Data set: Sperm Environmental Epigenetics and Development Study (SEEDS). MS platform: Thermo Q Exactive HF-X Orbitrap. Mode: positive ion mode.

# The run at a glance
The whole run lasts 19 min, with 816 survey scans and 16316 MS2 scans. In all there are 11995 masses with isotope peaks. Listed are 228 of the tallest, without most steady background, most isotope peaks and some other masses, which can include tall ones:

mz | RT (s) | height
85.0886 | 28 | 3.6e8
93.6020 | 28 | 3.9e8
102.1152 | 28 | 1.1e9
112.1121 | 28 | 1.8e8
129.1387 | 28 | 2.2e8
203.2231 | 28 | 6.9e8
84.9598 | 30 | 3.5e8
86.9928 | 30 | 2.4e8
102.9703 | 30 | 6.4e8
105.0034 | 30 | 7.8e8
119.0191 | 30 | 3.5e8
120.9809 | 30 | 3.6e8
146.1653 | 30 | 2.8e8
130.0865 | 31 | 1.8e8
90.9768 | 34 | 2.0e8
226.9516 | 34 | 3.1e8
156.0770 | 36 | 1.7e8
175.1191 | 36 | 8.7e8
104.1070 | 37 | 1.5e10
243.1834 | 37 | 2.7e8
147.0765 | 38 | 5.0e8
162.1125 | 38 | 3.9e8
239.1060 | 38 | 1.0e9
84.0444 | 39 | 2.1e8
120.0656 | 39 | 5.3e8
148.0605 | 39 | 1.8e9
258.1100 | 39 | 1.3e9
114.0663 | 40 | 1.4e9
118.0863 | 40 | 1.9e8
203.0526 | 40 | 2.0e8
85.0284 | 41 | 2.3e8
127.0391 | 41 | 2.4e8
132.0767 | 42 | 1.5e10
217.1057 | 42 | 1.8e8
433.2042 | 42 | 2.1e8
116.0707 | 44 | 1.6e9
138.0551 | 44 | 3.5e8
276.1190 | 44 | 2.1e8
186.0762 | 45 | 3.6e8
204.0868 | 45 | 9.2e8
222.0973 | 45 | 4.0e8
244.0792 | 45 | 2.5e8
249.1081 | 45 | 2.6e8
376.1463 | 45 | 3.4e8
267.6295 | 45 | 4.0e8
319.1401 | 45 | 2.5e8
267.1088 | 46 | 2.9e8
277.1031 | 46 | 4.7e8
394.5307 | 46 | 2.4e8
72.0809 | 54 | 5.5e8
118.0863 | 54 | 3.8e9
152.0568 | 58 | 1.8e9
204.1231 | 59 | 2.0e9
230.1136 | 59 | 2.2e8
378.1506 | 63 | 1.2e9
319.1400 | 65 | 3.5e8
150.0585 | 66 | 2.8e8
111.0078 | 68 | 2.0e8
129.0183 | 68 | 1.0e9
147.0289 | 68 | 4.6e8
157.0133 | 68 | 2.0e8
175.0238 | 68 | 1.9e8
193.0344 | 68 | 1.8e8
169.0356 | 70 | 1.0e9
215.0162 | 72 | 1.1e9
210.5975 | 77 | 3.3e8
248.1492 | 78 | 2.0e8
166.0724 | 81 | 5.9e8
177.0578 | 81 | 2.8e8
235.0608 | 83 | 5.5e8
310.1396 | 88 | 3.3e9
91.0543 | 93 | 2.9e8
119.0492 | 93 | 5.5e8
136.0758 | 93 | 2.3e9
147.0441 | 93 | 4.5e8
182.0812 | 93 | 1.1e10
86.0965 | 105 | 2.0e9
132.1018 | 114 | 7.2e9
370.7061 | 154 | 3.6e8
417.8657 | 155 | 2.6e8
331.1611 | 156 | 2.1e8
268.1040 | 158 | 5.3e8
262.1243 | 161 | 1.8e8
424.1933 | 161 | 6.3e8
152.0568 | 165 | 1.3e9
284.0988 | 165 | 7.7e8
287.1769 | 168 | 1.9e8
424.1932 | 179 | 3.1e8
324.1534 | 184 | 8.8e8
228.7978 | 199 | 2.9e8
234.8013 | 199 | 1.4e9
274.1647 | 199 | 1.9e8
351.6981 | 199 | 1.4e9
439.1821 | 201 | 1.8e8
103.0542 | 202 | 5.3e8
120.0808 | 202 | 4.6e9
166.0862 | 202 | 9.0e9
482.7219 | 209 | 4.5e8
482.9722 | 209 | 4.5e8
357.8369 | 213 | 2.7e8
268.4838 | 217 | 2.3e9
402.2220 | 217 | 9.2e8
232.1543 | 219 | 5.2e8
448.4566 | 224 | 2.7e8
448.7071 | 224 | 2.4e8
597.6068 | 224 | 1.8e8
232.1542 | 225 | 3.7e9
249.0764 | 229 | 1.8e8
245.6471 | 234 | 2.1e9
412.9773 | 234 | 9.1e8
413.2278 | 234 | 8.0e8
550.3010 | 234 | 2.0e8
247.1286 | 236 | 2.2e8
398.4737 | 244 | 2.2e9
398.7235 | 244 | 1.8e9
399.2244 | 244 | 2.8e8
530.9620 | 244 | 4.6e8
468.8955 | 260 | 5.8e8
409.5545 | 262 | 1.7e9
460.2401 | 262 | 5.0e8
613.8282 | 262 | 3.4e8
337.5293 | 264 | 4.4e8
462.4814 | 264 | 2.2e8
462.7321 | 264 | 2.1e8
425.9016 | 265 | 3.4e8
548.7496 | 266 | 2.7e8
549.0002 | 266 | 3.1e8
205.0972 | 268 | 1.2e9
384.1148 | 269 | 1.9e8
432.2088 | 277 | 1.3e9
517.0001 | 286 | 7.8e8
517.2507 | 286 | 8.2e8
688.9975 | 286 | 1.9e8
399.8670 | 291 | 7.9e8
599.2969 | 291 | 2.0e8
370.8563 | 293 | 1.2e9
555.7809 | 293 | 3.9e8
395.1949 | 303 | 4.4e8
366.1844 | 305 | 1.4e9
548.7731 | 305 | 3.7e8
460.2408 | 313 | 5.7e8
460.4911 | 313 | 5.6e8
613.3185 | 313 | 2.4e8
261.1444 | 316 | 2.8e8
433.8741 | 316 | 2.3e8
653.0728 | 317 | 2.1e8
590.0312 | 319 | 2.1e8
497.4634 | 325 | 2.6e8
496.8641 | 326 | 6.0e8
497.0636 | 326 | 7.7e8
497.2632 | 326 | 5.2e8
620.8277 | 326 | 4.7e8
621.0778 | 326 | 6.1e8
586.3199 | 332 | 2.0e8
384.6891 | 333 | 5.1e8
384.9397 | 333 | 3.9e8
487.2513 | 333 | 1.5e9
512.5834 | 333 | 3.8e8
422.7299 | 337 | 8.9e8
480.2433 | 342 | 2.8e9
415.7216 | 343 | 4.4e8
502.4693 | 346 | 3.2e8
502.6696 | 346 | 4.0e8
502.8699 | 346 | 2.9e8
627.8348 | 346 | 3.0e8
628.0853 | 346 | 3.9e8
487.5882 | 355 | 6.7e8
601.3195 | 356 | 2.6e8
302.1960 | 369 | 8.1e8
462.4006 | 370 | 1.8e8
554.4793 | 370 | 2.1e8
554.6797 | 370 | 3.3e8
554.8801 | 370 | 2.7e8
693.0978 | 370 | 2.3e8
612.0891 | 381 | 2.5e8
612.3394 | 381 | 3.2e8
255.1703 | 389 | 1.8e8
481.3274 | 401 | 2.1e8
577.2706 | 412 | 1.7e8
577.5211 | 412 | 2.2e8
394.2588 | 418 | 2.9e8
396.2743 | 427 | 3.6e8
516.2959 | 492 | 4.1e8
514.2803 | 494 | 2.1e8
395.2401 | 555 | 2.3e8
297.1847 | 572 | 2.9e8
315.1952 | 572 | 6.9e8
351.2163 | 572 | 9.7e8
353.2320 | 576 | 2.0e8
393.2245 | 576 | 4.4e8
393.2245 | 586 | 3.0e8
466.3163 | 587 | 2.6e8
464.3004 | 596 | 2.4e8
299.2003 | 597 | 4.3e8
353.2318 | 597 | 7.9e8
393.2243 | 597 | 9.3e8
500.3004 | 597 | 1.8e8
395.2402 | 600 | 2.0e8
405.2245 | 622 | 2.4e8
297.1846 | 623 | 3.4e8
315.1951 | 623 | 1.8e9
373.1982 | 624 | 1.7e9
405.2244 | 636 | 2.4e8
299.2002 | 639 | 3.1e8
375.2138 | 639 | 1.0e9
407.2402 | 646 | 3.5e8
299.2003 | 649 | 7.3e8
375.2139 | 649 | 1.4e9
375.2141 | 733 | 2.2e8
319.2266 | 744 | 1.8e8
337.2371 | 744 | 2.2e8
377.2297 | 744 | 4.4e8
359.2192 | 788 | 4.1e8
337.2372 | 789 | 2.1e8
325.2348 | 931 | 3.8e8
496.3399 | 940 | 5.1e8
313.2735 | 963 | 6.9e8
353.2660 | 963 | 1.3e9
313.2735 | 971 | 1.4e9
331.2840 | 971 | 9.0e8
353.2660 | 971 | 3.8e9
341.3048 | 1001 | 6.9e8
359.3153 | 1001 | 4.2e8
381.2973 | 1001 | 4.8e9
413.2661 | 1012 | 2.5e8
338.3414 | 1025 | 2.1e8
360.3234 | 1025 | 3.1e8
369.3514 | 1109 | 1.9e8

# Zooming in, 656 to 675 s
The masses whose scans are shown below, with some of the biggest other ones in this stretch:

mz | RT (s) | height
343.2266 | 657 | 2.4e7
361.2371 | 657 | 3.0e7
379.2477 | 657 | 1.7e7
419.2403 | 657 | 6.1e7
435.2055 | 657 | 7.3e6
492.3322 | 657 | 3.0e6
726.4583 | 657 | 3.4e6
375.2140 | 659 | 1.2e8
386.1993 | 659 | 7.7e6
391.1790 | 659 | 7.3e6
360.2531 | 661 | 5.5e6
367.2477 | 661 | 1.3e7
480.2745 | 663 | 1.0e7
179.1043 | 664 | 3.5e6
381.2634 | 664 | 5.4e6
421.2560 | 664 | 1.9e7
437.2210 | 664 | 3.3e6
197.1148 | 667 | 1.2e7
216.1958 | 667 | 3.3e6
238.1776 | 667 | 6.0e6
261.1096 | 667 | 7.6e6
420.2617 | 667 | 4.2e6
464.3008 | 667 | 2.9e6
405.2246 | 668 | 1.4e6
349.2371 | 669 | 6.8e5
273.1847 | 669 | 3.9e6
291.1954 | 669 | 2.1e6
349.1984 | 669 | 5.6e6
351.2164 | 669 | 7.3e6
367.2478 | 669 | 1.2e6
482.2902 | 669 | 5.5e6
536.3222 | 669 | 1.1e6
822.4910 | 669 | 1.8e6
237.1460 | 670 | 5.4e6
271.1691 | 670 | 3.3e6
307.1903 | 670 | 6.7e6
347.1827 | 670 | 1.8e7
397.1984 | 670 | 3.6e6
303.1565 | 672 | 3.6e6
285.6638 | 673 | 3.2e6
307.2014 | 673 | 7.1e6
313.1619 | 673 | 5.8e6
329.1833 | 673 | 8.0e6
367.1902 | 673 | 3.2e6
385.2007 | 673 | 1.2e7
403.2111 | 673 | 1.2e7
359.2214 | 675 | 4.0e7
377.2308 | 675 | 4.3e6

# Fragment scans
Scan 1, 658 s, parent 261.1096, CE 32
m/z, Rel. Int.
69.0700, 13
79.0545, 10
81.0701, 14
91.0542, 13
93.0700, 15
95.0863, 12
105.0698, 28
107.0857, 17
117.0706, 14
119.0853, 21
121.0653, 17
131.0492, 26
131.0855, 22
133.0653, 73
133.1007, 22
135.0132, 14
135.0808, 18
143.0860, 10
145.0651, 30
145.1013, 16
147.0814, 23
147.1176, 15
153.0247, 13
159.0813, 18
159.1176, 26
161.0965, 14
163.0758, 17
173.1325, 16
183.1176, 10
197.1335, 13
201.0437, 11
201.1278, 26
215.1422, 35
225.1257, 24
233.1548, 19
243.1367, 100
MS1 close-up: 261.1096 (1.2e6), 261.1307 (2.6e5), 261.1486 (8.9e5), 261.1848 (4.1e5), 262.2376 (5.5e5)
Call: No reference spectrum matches. Formula: undetermined. Low-mass fragments fit 135.0808 C9H11O+, 133.1007 C10H13+, 131.0855 C10H11+, 119.0853 C9H11+, 105.0698 C8H9+. The spectrum may be mixed.

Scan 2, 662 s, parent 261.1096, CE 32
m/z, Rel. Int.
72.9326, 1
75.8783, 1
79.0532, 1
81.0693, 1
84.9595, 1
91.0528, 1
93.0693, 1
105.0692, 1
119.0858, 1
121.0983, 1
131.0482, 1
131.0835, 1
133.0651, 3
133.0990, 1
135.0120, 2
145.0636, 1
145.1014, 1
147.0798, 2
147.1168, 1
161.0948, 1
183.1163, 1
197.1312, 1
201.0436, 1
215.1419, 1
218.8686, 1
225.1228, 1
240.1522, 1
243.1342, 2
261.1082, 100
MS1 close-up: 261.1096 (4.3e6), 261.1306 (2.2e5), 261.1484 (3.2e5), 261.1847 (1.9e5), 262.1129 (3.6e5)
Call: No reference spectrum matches. Formula: undetermined. Low-mass fragments fit 147.1168 C11H15+, 145.1014 C11H13+, 119.0858 C9H11+, 81.0693 C6H9+.

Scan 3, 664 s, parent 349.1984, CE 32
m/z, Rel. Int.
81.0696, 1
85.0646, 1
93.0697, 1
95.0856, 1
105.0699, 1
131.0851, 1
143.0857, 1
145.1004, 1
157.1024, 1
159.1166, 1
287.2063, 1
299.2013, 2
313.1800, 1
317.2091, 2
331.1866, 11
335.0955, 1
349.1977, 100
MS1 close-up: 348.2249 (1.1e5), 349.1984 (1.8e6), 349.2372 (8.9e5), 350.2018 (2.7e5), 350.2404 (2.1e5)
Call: C18H30NaO5+; most likely C18H30O5 as [M+Na]+. No structure assigned.

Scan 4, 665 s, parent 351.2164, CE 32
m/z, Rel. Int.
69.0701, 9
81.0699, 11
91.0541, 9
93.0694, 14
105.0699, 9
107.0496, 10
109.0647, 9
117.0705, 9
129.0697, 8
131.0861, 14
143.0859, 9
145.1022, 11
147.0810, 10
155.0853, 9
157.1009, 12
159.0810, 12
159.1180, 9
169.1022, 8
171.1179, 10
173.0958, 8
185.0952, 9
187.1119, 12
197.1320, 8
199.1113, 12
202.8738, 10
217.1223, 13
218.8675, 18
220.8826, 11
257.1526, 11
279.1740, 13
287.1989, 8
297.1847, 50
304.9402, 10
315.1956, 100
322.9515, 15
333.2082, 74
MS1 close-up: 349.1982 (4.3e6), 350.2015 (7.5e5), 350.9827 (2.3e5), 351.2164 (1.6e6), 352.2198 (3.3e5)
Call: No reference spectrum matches. Formula: undetermined. Precursor loses 2 H2O to 315.1956, 3 H2O to 297.1847. Low-mass fragments fit 157.1009 C12H13+, 131.0861 C10H11+, 107.0496 C7H7O+, 93.0694 C7H9+, 81.0699 C6H9+.

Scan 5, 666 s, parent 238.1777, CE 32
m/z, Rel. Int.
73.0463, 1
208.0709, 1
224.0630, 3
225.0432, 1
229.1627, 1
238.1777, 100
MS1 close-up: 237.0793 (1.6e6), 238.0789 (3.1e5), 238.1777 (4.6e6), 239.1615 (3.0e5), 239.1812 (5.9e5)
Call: Ion formula C12H25NNaO2+; adduct and structure open. This ion alone may not settle the call.

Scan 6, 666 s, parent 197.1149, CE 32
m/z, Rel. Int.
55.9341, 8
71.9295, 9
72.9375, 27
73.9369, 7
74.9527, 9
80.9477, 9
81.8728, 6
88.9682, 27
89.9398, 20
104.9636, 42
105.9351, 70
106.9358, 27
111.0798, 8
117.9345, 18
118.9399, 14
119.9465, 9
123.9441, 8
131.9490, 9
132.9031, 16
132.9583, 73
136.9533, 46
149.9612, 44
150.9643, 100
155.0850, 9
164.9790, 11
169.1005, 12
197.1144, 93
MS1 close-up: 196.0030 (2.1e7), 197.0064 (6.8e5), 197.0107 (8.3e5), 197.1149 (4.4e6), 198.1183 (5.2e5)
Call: Likely inorganic or metal-containing ion.

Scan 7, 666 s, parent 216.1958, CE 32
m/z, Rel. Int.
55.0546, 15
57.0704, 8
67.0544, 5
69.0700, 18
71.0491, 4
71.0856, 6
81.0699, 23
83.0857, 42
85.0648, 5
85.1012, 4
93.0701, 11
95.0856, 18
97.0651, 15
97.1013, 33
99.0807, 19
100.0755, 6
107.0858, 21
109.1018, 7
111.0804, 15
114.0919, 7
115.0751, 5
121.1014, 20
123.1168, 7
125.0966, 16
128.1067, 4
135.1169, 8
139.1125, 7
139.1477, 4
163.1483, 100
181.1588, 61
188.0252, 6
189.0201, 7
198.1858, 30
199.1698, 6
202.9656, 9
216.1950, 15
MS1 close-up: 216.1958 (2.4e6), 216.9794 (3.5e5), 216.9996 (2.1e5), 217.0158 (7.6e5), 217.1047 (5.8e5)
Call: Peaks explained: 181.1588 C12H21O+, 163.1483 C12H19+, 83.0857 C6H11+. Ion formula C12H26NO2+; adduct and structure open.

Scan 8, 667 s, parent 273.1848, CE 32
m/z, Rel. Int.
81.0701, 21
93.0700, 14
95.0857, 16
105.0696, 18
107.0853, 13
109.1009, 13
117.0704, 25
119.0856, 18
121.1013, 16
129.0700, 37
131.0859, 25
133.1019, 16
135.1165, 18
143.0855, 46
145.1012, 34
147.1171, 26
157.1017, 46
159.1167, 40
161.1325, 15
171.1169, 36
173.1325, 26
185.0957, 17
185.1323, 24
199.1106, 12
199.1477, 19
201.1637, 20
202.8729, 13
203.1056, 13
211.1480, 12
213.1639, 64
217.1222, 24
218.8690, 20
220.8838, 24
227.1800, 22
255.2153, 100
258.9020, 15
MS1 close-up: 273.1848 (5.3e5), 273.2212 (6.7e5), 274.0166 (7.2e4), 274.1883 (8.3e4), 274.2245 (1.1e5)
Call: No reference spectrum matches. Formula: undetermined. Precursor loses C2H4O2 to 213.1639. Low-mass fragments fit 171.1169 C13H15+, 159.1167 C12H15+, 157.1017 C12H13+, 143.0855 C11H11+, 129.0700 C10H9+. The spectrum may be mixed.

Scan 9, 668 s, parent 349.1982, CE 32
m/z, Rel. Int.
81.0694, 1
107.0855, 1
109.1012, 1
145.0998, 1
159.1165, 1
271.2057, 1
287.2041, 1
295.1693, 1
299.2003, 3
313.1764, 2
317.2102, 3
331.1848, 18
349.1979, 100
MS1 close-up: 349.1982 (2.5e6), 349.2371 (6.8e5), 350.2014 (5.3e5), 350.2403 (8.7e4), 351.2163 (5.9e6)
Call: C18H30NaO5+; most likely C18H30O5 as [M+Na]+. No structure assigned.

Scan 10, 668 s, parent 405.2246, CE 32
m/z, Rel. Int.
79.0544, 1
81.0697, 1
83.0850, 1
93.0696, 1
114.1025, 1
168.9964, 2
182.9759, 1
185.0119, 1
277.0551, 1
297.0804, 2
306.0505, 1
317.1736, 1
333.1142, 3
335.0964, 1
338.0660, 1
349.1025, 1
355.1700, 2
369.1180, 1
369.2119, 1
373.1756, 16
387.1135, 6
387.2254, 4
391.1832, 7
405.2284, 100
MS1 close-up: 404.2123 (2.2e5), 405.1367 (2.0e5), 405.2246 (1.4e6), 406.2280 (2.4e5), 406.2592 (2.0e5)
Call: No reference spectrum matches. Formula: undetermined. Low-mass fragments fit 114.1025 C5H12N3+, 93.0696 C7H9+, 81.0697 C6H9+.

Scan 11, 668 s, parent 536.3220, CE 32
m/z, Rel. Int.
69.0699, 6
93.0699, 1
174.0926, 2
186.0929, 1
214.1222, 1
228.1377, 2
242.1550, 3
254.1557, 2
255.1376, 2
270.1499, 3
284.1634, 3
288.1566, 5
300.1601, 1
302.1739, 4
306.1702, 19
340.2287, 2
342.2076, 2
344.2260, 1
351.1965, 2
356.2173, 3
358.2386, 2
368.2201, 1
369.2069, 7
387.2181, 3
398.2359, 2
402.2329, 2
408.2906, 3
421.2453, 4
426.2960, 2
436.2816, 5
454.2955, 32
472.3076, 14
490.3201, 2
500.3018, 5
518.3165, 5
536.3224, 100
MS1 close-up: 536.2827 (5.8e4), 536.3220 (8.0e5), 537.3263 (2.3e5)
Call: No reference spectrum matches. Formula: undetermined. Precursor loses 2 H2O to 500.3018, CH2O2 + H2O to 472.3076. Low-mass fragments fit 69.0699 C5H9+.

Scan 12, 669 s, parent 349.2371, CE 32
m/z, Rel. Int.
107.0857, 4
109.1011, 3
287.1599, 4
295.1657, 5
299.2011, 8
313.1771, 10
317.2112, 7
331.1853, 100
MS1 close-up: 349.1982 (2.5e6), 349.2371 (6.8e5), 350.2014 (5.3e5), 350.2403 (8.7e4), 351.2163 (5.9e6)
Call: Ion formula C21H33O4+; adduct and structure open. A better scan would help confirm this. The spectrum may be mixed.

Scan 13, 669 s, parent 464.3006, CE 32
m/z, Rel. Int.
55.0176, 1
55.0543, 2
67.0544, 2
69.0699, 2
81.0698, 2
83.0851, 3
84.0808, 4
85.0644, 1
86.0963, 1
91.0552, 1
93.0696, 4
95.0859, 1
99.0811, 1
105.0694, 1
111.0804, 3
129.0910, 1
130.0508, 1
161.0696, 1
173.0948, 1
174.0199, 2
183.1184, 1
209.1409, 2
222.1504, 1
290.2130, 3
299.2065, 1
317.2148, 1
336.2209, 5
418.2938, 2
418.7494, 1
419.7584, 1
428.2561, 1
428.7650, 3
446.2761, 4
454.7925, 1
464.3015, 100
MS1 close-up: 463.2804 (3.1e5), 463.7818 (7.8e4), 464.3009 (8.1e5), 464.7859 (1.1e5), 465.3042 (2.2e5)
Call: Fragments: 111.0804 C7H11O+, 93.0696 C7H9+, 84.0808 C5H10N+, 83.0851 C6H11+. Ion formula probably C26H42NO6+.

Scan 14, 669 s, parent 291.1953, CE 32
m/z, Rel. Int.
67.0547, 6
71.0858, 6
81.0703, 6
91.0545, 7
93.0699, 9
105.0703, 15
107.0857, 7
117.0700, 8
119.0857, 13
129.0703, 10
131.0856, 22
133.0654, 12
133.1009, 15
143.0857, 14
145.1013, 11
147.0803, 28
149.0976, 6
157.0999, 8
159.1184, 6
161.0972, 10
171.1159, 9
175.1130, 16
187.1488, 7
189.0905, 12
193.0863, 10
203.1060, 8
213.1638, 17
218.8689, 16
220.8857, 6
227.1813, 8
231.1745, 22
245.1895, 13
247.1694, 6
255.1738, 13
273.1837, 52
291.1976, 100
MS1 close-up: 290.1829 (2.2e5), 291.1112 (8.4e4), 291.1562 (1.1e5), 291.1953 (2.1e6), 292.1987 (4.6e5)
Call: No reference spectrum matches. Formula: undetermined. Precursor loses 2 H2O to 255.1738, CH2O2 to 245.1895, C2H4O2 to 231.1745. Low-mass fragments fit 143.0857 C11H11+, 133.1009 C10H13+, 131.0856 C10H11+, 119.0857 C9H11+, 105.0703 C8H9+.

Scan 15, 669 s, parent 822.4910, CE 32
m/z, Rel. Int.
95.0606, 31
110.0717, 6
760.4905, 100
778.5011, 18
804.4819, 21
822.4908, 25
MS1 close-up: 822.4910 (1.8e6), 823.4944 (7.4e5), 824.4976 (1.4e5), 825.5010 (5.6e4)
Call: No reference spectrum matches. Formula: undetermined. Precursor loses H2O to 804.4819, CO2 to 778.5011. Low-mass fragments fit 110.0717 C5H8N3+, 95.0606 C5H7N2+.

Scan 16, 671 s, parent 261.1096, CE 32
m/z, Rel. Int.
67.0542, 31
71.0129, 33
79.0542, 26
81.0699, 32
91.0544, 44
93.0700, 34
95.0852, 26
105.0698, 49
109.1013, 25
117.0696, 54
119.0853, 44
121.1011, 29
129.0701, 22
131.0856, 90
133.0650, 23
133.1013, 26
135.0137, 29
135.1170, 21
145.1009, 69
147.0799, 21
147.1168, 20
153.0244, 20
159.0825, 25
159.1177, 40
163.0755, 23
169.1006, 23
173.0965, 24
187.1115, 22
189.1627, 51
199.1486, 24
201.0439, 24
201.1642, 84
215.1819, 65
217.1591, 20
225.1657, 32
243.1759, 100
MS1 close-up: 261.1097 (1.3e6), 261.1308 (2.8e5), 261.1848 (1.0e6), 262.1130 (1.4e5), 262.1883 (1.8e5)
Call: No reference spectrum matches. Formula: undetermined. Low-mass fragments fit 145.1009 C11H13+, 131.0856 C10H11+, 119.0853 C9H11+, 117.0696 C9H9+, 105.0698 C8H9+. The spectrum may be mixed.

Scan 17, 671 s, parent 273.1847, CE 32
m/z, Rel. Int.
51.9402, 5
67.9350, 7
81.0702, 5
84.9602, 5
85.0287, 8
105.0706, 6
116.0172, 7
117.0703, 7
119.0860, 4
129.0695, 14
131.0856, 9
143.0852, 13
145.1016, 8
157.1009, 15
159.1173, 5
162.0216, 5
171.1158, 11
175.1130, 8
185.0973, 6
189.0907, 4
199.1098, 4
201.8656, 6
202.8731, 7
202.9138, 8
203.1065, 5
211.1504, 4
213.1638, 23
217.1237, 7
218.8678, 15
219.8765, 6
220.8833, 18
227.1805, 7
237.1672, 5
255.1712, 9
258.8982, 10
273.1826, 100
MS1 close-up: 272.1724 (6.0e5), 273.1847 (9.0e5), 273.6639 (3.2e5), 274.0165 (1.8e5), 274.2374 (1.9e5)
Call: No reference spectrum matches. Formula: undetermined. Precursor loses CH2O2 to 227.1805, C2H4O2 to 213.1638. Low-mass fragments fit 157.1009 C12H13+, 145.1016 C11H13+, 143.0852 C11H11+, 131.0856 C10H11+, 129.0695 C10H9+.

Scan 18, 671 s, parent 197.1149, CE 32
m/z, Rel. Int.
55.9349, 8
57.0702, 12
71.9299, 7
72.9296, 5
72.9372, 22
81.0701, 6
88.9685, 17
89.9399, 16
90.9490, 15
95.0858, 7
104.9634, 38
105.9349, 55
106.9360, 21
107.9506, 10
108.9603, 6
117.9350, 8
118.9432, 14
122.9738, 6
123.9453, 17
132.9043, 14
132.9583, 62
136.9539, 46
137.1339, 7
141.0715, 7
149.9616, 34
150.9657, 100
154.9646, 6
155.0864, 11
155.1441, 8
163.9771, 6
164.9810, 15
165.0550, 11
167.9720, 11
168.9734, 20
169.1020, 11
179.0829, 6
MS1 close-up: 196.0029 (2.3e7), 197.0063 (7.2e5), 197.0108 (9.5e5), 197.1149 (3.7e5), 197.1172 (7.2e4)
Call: Likely inorganic or metal-containing ion. The spectrum may be mixed.

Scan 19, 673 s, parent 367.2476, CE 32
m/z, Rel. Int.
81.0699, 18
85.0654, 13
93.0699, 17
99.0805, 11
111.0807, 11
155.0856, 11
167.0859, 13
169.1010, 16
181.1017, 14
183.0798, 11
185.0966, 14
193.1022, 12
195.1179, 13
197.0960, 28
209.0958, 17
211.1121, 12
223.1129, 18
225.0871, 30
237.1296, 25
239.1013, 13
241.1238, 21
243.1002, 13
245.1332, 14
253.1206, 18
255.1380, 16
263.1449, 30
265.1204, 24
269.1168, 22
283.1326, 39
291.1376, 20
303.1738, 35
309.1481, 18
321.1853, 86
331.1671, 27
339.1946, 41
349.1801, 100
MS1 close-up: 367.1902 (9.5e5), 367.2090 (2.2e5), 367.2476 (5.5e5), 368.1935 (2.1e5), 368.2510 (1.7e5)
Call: Ion formula C21H35O5+; adduct and structure open. A better scan would help confirm this. Much of the strong signal is not assigned to this ion. The spectrum may be mixed.

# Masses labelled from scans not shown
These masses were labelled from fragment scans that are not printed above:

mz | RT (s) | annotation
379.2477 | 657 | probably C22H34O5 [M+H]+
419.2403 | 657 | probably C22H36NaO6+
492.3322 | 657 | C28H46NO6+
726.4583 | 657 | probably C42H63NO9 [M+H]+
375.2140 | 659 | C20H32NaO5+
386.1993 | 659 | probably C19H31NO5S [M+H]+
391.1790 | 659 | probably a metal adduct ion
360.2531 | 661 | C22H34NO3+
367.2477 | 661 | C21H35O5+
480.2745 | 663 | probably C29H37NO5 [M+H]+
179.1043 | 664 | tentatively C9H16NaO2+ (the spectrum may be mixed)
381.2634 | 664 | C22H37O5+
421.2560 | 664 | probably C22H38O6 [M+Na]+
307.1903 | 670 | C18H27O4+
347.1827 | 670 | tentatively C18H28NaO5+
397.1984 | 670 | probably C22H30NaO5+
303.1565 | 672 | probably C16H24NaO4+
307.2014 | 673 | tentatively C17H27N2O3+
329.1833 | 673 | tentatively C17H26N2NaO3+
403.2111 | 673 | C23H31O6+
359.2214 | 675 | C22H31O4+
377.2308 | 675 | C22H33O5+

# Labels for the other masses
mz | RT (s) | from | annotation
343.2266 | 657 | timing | probably [M+H-2H2O]+ of the molecule that gives 379.2477 (C22H34O5)
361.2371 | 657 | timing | probably [M+H-H2O]+ of the molecule that gives 379.2477 (C22H34O5)
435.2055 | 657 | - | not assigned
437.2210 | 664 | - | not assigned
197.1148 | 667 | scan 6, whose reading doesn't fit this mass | not assigned
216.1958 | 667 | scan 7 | C12H26NO2+
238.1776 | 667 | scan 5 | probably C12H25NNaO2+
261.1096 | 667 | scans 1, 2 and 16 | not assigned
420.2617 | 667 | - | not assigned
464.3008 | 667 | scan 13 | tentatively C26H42NO6+
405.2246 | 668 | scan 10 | not assigned
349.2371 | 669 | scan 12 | probably C21H33O4+ (the spectrum may be mixed)
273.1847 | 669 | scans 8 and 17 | not assigned
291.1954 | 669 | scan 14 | not assigned
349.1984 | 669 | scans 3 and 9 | probably C18H30O5 [M+Na]+
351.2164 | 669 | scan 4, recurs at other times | not assigned (perhaps background, or a peak's tail)
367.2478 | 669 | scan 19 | probably C21H35O5+ (the spectrum may be mixed)
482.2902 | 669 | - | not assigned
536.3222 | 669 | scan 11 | not assigned
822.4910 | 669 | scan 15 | not assigned
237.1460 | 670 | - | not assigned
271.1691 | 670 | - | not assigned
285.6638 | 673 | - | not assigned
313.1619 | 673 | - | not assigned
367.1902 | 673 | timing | probably [M+H-2H2O]+ of the molecule that gives 403.2111 (C23H30O6)
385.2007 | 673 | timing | probably [M+H-H2O]+ of the molecule that gives 403.2111 (C23H30O6)

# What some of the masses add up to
- At 657 s, 3 masses probably come from one molecule, C22H34O5: 379.2477 [M+H]+, 361.2371 [M+H-H2O]+ and 343.2266 [M+H-2H2O]+.
- At 673 s, 3 masses probably come from one molecule, C23H30O6: 403.2111 [M+H]+, 385.2007 [M+H-H2O]+ and 367.1902 [M+H-2H2O]+.